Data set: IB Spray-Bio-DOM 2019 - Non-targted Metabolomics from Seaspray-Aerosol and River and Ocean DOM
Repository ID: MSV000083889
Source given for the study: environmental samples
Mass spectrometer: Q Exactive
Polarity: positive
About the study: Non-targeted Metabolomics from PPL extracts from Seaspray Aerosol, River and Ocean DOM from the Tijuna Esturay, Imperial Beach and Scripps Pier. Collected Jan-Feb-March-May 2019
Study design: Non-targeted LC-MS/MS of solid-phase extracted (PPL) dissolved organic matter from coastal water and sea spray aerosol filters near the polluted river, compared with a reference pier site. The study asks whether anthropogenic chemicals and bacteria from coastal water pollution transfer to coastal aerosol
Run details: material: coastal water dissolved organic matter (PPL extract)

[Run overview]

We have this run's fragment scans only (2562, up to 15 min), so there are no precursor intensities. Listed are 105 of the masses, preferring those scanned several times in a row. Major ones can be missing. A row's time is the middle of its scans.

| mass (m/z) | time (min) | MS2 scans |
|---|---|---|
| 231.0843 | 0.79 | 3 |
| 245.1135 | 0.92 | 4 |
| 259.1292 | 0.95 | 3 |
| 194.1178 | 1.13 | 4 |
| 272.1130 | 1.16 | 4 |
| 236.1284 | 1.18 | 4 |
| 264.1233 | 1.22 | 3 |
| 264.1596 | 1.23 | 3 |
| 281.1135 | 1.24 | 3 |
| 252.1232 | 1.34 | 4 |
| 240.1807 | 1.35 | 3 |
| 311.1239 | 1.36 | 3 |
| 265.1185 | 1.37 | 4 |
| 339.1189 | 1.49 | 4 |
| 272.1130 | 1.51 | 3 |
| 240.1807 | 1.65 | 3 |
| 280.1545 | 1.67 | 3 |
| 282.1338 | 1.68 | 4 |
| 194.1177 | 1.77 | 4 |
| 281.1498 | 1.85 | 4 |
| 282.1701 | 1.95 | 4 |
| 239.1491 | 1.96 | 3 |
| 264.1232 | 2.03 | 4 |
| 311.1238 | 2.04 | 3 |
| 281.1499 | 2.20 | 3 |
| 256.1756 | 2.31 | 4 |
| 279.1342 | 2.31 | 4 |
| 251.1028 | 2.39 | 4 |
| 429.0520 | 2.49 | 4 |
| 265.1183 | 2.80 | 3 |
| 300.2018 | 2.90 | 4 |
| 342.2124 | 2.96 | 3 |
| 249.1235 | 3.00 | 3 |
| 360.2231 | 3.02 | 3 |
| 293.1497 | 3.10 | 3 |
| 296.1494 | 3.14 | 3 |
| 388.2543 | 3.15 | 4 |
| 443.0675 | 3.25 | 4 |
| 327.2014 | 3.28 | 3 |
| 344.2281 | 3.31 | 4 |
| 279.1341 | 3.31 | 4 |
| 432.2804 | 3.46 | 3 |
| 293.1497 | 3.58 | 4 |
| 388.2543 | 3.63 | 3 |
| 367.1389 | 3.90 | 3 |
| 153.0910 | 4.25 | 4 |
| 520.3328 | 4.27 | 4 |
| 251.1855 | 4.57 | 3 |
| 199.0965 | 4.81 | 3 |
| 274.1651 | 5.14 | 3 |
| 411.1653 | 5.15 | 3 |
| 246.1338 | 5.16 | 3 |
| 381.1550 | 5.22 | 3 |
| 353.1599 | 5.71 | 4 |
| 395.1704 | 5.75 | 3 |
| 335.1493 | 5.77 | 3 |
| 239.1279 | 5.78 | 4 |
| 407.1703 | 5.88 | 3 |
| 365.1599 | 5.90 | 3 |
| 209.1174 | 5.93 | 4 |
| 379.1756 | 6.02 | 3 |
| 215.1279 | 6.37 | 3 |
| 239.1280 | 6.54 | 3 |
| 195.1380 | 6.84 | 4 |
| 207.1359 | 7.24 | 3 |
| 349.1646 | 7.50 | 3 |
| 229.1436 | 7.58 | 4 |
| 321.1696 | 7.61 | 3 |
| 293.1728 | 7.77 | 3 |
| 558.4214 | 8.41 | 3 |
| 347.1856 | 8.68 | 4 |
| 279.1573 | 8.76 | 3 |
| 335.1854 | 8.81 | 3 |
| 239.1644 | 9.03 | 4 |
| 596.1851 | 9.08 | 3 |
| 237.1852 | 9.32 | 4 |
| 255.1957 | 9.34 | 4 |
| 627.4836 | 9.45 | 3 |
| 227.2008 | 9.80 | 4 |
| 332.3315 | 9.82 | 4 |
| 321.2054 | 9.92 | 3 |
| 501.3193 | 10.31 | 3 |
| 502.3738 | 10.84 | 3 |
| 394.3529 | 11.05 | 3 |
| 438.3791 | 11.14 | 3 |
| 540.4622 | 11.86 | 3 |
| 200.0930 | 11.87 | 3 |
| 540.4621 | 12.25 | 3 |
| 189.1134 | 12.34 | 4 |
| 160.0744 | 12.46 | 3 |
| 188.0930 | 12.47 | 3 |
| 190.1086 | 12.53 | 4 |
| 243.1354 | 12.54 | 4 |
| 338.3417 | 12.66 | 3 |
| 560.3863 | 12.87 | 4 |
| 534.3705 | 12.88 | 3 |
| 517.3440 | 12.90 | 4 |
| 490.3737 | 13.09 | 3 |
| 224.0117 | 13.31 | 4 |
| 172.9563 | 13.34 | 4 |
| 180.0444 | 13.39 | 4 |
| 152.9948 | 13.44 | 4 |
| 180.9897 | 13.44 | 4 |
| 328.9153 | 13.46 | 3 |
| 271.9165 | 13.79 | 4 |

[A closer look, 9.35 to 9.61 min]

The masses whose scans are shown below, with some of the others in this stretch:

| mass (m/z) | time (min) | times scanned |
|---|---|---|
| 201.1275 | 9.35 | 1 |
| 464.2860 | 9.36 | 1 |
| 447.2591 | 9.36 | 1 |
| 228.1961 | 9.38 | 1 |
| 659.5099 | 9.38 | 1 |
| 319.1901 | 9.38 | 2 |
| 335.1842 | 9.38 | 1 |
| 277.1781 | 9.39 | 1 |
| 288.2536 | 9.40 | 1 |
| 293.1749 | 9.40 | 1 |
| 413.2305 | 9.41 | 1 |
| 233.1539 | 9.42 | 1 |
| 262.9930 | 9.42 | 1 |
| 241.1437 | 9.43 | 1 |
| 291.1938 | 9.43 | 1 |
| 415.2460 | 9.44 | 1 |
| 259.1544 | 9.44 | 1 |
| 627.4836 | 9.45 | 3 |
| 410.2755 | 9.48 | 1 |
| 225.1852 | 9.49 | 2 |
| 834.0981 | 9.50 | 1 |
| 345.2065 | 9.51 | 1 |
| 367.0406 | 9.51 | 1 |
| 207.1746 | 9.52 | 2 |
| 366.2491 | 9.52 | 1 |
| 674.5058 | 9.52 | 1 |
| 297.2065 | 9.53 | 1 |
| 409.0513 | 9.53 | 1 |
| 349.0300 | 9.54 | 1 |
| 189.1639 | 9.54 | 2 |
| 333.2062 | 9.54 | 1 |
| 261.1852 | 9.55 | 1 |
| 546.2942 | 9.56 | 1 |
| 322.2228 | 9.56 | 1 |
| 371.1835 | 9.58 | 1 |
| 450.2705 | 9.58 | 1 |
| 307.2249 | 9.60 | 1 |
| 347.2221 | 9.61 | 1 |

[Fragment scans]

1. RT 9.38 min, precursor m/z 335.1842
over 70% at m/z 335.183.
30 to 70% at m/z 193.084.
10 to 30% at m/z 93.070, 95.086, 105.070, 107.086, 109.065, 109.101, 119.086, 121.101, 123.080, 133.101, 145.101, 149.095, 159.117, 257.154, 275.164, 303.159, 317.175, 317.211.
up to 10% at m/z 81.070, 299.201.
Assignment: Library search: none. No formula scored well. Precursor loses C2H4O2 to 275.164. By mass alone: 159.117 C12H15+, 145.101 C11H13+, 133.101 C10H13+, 123.080 C8H11O+, 121.101 C9H13+, 119.086 C9H11+, 109.101 C8H13+, 109.065 C7H9O+, 107.086 C8H11+, 105.070 C8H9+, 95.086 C7H11+, 93.070 C7H9+, 81.070 C6H9+.

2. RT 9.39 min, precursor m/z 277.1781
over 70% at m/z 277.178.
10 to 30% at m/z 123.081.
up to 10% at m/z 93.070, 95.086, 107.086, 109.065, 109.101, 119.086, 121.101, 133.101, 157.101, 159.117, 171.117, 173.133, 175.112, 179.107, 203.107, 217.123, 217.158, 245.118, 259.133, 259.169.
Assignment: C15H26NaO3+; most likely C15H26O3 as [M+Na]+. No structure assigned. Estimated probability 0.90.
Fragment ions: 277.178 C15H26NaO3+ (precursor) | 217.158 C15H21O+ | 179.107 C11H15O2+ | 175.112 C12H15O+ | 173.133 C13H17+ | 171.117 C13H15+ | 159.117 C12H15+ | 157.101 C12H13+ | 133.101 C10H13+ | 123.081 C8H11O+ | 121.101 C9H13+ | 119.086 C9H11+ | 109.101 C8H13+ | 109.065 C7H9O+ | 107.086 C8H11+ | 95.086 C7H11+ | 93.070 C7H9+

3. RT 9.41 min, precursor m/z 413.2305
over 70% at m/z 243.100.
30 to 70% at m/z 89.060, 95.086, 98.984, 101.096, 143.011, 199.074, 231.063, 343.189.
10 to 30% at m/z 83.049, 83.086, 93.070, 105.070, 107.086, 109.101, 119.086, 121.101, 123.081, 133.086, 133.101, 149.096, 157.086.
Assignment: C18H38O8P+; most likely C18H37O8P as [M+H]+. No structure assigned. Estimated probability 0.88.
Fragment ions: 343.189 C14H32O7P+ | 243.100 C8H20O6P+ | 231.063 C6H16O7P+ | 199.074 C6H16O5P+ | 157.086 C8H13O3+ | 149.096 C10H13O+ | 143.011 C2H8O5P+ | 133.101 C10H13+ | 133.086 C6H13O3+ | 123.081 C8H11O+ | 121.101 C9H13+ | 119.086 C9H11+ | 109.101 C8H13+ | 107.086 C8H11+ | 105.070 C8H9+ | 101.096 C6H13O+ | 98.984 H4O4P+ | 95.086 C7H11+ | 93.070 C7H9+ | 89.060 C4H9O2+ | 83.086 C6H11+ | 83.049 C5H7O+

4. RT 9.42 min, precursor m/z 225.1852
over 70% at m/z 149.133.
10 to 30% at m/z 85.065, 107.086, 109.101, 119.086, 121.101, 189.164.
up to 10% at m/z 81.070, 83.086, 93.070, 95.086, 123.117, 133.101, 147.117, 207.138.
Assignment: C14H25O2+; most likely C14H24O2 as [M+H]+. No structure assigned. Estimated probability 0.74.
Fragment ions: 189.164 C14H21+ | 149.133 C11H17+ | 147.117 C11H15+ | 123.117 C9H15+ | 121.101 C9H13+ | 119.086 C9H11+ | 109.101 C8H13+ | 107.086 C8H11+ | 95.086 C7H11+ | 93.070 C7H9+ | 85.065 C5H9O+ | 83.086 C6H11+

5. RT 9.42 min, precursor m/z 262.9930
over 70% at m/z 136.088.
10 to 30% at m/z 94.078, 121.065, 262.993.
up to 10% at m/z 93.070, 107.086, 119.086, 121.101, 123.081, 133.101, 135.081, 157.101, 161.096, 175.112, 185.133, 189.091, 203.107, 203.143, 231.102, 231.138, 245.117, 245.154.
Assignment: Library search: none. No formula scored well.

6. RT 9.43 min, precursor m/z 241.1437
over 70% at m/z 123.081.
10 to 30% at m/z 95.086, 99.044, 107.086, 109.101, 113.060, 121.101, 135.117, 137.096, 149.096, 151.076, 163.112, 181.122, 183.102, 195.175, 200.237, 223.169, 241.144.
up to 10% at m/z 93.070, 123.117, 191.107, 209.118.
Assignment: C13H21O4+; most likely C13H20O4 as [M+H]+. No structure assigned. This scan alone may not settle the call. Estimated probability 0.86.
Fragment ions: 241.144 C13H21O4+ (precursor) | 209.118 C12H17O3+ | 191.107 C12H15O2+ | 183.102 C10H15O3+ | 181.122 C11H17O2+ | 163.112 C11H15O+ | 151.076 C9H11O2+ | 149.096 C10H13O+ | 137.096 C9H13O+ | 135.117 C10H15+ | 123.117 C9H15+ | 123.081 C8H11O+ | 121.101 C9H13+ | 113.060 C6H9O2+ | 109.101 C8H13+ | 107.086 C8H11+ | 99.044 C5H7O2+ | 95.086 C7H11+ | 93.070 C7H9+

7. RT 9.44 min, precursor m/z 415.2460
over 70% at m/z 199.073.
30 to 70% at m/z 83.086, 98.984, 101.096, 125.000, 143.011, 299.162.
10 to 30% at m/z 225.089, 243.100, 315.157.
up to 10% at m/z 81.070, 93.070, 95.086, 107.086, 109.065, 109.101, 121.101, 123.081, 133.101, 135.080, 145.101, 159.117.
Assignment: Likely bis(2-butoxyethyl) 2-(3-hydroxybutoxy)ethyl phosphate, CCCCOCCOP(=O)(OCCOCCCC)OCCOCCC(C)O or a close isomer (C18H39O8P, [M+H]+). Estimated probability 0.79. Class: Organic phosphoric acids and derivatives.
Fragment ions: 315.157 C12H28O7P+ | 299.162 C12H28O6P+ | 243.100 C8H20O6P+ | 225.089 C8H18O5P+ | 199.073 C6H16O5P+ | 159.117 C12H15+ | 145.101 C11H13+ | 143.011 C2H8O5P+ | 135.080 C9H11O+ | 133.101 C10H13+ | 125.000 C2H6O4P+ | 123.081 C8H11O+ | 121.101 C9H13+ | 109.101 C8H13+ | 109.065 C7H9O+ | 107.086 C8H11+ | 101.096 C6H13O+ | 98.984 H4O4P+ | 95.086 C7H11+ | 93.070 C7H9+ | 83.086 C6H11+ | 81.070 C6H9+

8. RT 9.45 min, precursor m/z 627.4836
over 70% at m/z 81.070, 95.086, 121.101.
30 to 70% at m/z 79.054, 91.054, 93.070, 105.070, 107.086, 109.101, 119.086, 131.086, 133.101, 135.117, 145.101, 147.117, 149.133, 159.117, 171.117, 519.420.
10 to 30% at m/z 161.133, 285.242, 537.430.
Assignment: C36H67O8+; most likely C36H66O8 as [M+H]+. No structure assigned. Estimated probability 0.82.
Fragment ions: 537.430 C36H57O3+ | 285.242 C17H33O3+ | 171.117 C13H15+ | 161.133 C12H17+ | 159.117 C12H15+ | 149.133 C11H17+ | 147.117 C11H15+ | 145.101 C11H13+ | 135.117 C10H15+ | 133.101 C10H13+ | 131.086 C10H11+ | 121.101 C9H13+ | 119.086 C9H11+ | 109.101 C8H13+ | 107.086 C8H11+ | 105.070 C8H9+ | 95.086 C7H11+ | 93.070 C7H9+ | 91.054 C7H7+ | 81.070 C6H9+ | 79.054 C6H7+

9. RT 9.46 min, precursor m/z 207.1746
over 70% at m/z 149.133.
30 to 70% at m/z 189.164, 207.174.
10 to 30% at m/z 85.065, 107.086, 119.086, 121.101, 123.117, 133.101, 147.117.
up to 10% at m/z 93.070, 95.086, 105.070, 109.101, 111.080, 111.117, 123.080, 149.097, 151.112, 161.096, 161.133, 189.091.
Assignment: Elutes with scan 4, and the two masses fit one molecule, C14H24O2, as [M+H]+ there and [M+H-H2O]+ here. That would make the ion C14H23O+.
Possible structures for C14H22O [M+H]+ (probability): alpha-Irone, CC(=O)C=CC1C(C)=CCC(C)C1(C)C: 0.10 | none of these: 0.90
Fragment ions: 207.174 C14H23O+ (precursor) | 189.164 C14H21+ | 161.133 C12H17+ | 149.133 C11H17+ | 149.097 C10H13O+ | 147.117 C11H15+ | 133.101 C10H13+ | 123.117 C9H15+ | 123.080 C8H11O+ | 121.101 C9H13+ | 119.086 C9H11+ | 111.117 C8H15+ | 109.101 C8H13+ | 107.086 C8H11+ | 105.070 C8H9+ | 95.086 C7H11+ | 93.070 C7H9+ | 85.065 C5H9O+

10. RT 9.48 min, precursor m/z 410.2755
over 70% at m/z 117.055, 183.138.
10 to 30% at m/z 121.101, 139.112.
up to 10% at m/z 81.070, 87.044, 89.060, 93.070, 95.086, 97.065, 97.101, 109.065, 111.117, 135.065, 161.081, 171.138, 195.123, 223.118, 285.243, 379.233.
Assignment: C19H40NO8+; most likely C19H36O8 as [M+NH4]+. No structure assigned. Estimated probability 0.87.
Fragment ions: 379.233 C18H35O8+ | 285.243 C17H33O3+ | 223.118 C9H19O6+ | 195.123 C8H19O5+ | 183.138 C11H19O2+ | 171.138 C10H19O2+ | 161.081 C7H13O4+ | 139.112 C9H15O+ | 121.101 C9H13+ | 117.055 C5H9O3+ | 97.101 C7H13+ | 95.086 C7H11+ | 93.070 C7H9+ | 89.060 C4H9O2+ | 81.070 C6H9+

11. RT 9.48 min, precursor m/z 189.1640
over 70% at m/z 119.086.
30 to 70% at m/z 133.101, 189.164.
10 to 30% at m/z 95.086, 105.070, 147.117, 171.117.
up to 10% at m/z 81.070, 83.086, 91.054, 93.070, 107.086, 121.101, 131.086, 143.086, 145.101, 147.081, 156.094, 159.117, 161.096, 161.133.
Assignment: Comes out with scan 4, and together they fit one molecule, C14H24O2, as [M+H]+ there and [M+H-2H2O]+ here. That would make the ion C14H21+.
Fragment ions: 189.164 C14H21+ (precursor) | 161.133 C12H17+ | 147.117 C11H15+ | 145.101 C11H13+ | 133.101 C10H13+ | 121.101 C9H13+ | 119.086 C9H11+ | 107.086 C8H11+ | 105.070 C8H9+ | 95.086 C7H11+ | 83.086 C6H11+

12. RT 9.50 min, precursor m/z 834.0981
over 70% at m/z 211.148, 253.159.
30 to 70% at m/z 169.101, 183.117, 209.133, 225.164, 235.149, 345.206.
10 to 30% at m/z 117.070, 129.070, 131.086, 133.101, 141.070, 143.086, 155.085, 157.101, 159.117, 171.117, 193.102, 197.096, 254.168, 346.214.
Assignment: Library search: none. No formula scored well. By mass alone: 171.117 C13H15+, 169.101 C13H13+, 159.117 C12H15+, 157.101 C12H13+, 155.085 C12H11+, 143.086 C11H11+, 141.070 C11H9+, 133.101 C10H13+, 131.086 C10H11+, 129.070 C10H9+, 117.070 C9H9+.

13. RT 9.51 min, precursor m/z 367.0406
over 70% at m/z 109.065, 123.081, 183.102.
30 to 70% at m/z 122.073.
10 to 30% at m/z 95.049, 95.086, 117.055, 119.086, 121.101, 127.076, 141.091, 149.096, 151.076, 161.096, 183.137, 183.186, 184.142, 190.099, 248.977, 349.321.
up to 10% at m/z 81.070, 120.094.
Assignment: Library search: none. Ranked ion formulas (unconfirmed): C17H16ClO5S+ 0.09. By mass alone: 151.076 C9H11O2+, 149.096 C10H13O+, 141.091 C8H13O2+, 127.076 C7H11O2+, 123.081 C8H11O+, 121.101 C9H13+, 119.086 C9H11+, 117.055 C5H9O3+, 109.065 C7H9O+, 95.086 C7H11+, 95.049 C6H7O+, 81.070 C6H9+.

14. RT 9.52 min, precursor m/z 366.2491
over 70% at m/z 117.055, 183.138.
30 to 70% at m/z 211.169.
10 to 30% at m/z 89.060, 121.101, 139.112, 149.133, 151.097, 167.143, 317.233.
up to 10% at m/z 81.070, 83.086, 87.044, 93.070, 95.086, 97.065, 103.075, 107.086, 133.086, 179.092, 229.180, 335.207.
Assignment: C17H36NO7+; most likely C17H32O7 as [M+NH4]+. No structure assigned. This scan alone may not settle the call. Estimated probability 0.90.
Fragment ions: 335.207 C16H31O7+ | 229.180 C13H25O3+ | 183.138 C11H19O2+ | 179.092 C7H15O5+ | 167.143 C11H19O+ | 151.097 C6H15O4+ | 149.133 C11H17+ | 139.112 C9H15O+ | 133.086 C6H13O3+ | 121.101 C9H13+ | 117.055 C5H9O3+ | 107.086 C8H11+ | 103.075 C5H11O2+ | 97.065 C6H9O+ | 95.086 C7H11+ | 93.070 C7H9+ | 89.060 C4H9O2+ | 87.044 C4H7O2+ | 83.086 C6H11+ | 81.070 C6H9+

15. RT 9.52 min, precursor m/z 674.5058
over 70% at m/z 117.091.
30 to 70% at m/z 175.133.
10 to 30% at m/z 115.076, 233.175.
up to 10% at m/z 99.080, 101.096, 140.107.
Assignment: [M+NH4]+ of C33H68O12, probably PPG (11), CC(O)COC(C)COC(C)COC(C)COC(C)COC(C)COC(C)COC(C)COC(C)COC(C)COC(C)CO. Estimated probability 0.70. Class: Organooxygen compounds.
Possible structures for C33H68O12 [M+NH4]+ (probability): PPG (11), CC(O)COC(C)COC(C)COC(C)COC(C)COC(C)COC(C)COC(C)COC(C)COC(C)COC(C)CO: 0.70 | none of these: 0.30
Fragment ions: 233.175 C12H25O4+ | 175.133 C9H19O3+ | 117.091 C6H13O2+ | 115.076 C6H11O2+ | 101.096 C6H13O+ | 99.080 C6H11O+

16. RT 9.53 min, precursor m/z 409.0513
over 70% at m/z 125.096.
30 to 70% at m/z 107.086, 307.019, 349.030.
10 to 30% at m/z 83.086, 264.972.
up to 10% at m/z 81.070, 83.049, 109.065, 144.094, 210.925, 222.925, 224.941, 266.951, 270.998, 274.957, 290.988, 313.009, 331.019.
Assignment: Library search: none. Ranked ion formulas (unconfirmed): C12H19NaO12P+ 0.14. Precursor loses C2H4O2 to 349.030. By mass alone: 125.096 C8H13O+, 107.086 C8H11+, 83.086 C6H11+, 83.049 C5H7O+.

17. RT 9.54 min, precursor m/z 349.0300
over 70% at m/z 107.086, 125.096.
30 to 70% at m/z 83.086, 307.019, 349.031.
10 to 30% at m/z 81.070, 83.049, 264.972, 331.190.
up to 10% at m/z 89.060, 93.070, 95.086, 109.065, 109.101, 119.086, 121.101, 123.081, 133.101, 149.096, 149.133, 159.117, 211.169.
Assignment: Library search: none. Ranked ion formulas (unconfirmed): C14H14BrN4O2+ 0.26; C17H14ClO4S+ 0.09. Precursor loses C2H2O to 307.019. By mass alone: 133.101 C10H13+, 125.096 C8H13O+, 123.081 C8H11O+, 121.101 C9H13+, 119.086 C9H11+, 109.101 C8H13+, 109.065 C7H9O+, 107.086 C8H11+, 95.086 C7H11+, 93.070 C7H9+, 89.060 C4H9O2+, 83.086 C6H11+, 83.049 C5H7O+, 81.070 C6H9+.

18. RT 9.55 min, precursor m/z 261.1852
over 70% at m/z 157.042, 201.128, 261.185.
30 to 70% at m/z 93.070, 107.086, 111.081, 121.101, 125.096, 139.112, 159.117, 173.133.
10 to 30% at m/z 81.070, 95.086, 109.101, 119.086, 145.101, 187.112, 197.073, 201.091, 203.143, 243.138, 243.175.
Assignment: Composition C17H25O2+; not identified further. Estimated probability 1.00.
Fragment ions: 261.185 C17H25O2+ (precursor) | 243.175 C17H23O+ | 203.143 C14H19O+ | 201.128 C14H17O+ | 187.112 C13H15O+ | 173.133 C13H17+ | 159.117 C12H15+ | 145.101 C11H13+ | 139.112 C9H15O+ | 125.096 C8H13O+ | 121.101 C9H13+ | 119.086 C9H11+ | 111.081 C7H11O+ | 109.101 C8H13+ | 107.086 C8H11+ | 95.086 C7H11+ | 93.070 C7H9+ | 81.070 C6H9+

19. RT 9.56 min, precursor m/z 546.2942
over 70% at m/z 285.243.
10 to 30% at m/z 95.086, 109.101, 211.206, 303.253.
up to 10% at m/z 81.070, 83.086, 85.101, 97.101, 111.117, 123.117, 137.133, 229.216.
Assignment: A weak lead: SQMG 14:0, C23H44O11S, [M+NH4]+. Estimated probability 0.66.
Fragment ions: 303.253 C17H35O4+ | 285.243 C17H33O3+ | 229.216 C14H29O2+ | 211.206 C14H27O+ | 123.117 C9H15+ | 111.117 C8H15+ | 109.101 C8H13+ | 97.101 C7H13+ | 95.086 C7H11+ | 85.101 C6H13+ | 83.086 C6H11+ | 81.070 C6H9+

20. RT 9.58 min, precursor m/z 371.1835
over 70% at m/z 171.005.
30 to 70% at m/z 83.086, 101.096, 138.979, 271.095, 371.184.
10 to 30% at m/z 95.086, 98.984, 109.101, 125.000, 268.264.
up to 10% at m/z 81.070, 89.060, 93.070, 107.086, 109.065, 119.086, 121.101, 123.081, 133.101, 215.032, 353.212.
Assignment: C15H32O8P+; most likely C15H31O8P as [M+H]+. No structure assigned. Estimated probability 0.79.
Possible structures for C15H31O8P [M+H]+ (probability): CCCCOCCOP(=O)(OCCOCCCC)OCC(=O)OC (in silico): 0.13 | none of these: 0.87
Fragment ions: 371.184 C15H32O8P+ (precursor) | 271.095 C9H20O7P+ | 215.032 C5H12O7P+ | 171.005 C3H8O6P+ | 138.979 C2H4O5P+ | 133.101 C10H13+ | 125.000 C2H6O4P+ | 123.081 C8H11O+ | 121.101 C9H13+ | 119.086 C9H11+ | 109.101 C8H13+ | 109.065 C7H9O+ | 107.086 C8H11+ | 101.096 C6H13O+ | 98.984 H4O4P+ | 95.086 C7H11+ | 93.070 C7H9+ | 89.060 C4H9O2+ | 83.086 C6H11+ | 81.070 C6H9+

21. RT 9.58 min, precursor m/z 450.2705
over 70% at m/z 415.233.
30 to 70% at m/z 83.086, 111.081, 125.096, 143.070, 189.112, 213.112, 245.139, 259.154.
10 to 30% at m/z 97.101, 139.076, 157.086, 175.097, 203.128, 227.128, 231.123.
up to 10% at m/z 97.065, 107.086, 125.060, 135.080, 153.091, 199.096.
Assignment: C21H40NO9+; most likely C21H36O9 as [M+NH4]+. No structure assigned. Estimated probability 1.00. Class: Glycerolipids.
Fragment ions: 415.233 C21H35O8+ | 259.154 C13H23O5+ | 245.139 C12H21O5+ | 231.123 C11H19O5+ | 227.128 C12H19O4+ | 213.112 C11H17O4+ | 203.128 C10H19O4+ | 199.096 C10H15O4+ | 189.112 C9H17O4+ | 175.097 C8H15O4+ | 157.086 C8H13O3+ | 153.091 C9H13O2+ | 143.070 C7H11O3+ | 139.076 C8H11O2+ | 135.080 C9H11O+ | 125.096 C8H13O+ | 125.060 C7H9O2+ | 111.081 C7H11O+ | 107.086 C8H11+ | 97.101 C7H13+ | 97.065 C6H9O+ | 83.086 C6H11+

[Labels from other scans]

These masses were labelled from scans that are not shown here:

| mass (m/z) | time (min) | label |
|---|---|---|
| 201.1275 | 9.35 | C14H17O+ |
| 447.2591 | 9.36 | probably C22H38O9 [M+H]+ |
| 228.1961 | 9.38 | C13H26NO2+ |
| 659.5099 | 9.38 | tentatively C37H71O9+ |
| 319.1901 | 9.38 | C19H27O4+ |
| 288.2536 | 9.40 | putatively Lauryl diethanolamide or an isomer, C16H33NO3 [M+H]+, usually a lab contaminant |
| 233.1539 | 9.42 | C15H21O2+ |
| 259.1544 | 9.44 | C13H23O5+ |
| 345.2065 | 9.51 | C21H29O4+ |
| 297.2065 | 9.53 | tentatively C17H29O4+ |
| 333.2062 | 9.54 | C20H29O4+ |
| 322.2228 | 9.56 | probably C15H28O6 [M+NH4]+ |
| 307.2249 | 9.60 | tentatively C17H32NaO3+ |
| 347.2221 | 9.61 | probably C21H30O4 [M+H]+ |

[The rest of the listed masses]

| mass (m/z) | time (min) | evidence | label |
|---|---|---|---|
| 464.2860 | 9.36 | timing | probably [M+NH4]+ of the molecule that gives 447.2591 (C22H38O9) |
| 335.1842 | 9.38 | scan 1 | unassigned |
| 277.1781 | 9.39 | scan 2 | probably C15H26O3 [M+Na]+ |
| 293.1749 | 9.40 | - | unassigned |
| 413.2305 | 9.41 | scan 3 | probably C18H37O8P [M+H]+ |
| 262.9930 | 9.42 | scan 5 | unassigned |
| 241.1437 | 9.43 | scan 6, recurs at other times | probably C13H20O4 [M+H]+ (perhaps background, or a peak's tail) |
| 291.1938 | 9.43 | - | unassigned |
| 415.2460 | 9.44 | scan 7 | likely bis(2-butoxyethyl) 2-(3-hydroxybutoxy)ethyl phosphate or an isomer, C18H39O8P [M+H]+, usually a lab contaminant |
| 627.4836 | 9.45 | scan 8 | probably C36H66O8 [M+H]+ |
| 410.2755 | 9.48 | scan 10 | probably C19H36O8 [M+NH4]+ |
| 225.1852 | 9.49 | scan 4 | probably C14H24O2 [M+H]+ |
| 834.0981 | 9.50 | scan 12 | unassigned |
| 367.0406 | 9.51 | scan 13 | unassigned |
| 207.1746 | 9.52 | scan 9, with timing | probably [M+H-H2O]+ of the molecule that gives 225.1852 (C14H24O2) |
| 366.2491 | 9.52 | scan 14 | probably C17H32O7 [M+NH4]+ |
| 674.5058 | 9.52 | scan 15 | likely PPG (11), C33H68O12 [M+NH4]+, usually a lab contaminant |
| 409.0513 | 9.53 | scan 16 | unassigned |
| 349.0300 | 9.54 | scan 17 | unassigned |
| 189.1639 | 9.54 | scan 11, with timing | probably [M+H-2H2O]+ of the molecule that gives 225.1852 (C14H24O2) |
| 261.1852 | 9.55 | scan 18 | C17H25O2+ |
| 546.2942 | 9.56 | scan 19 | tentatively SQMG 14:0, C23H44O11S [M+NH4]+ |
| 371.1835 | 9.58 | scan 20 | probably C15H31O8P [M+H]+ |
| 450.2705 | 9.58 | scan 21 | probably C21H36O9 [M+NH4]+ |

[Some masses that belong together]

- At 9.36 min, 2 masses probably come from one molecule, C22H38O9: 447.2591 [M+H]+ and 464.2860 [M+NH4]+.
- At 9.49 min, 3 masses probably come from one molecule, C14H24O2: 225.1852 [M+H]+, 207.1746 [M+H-H2O]+ and 189.1639 [M+H-2H2O]+.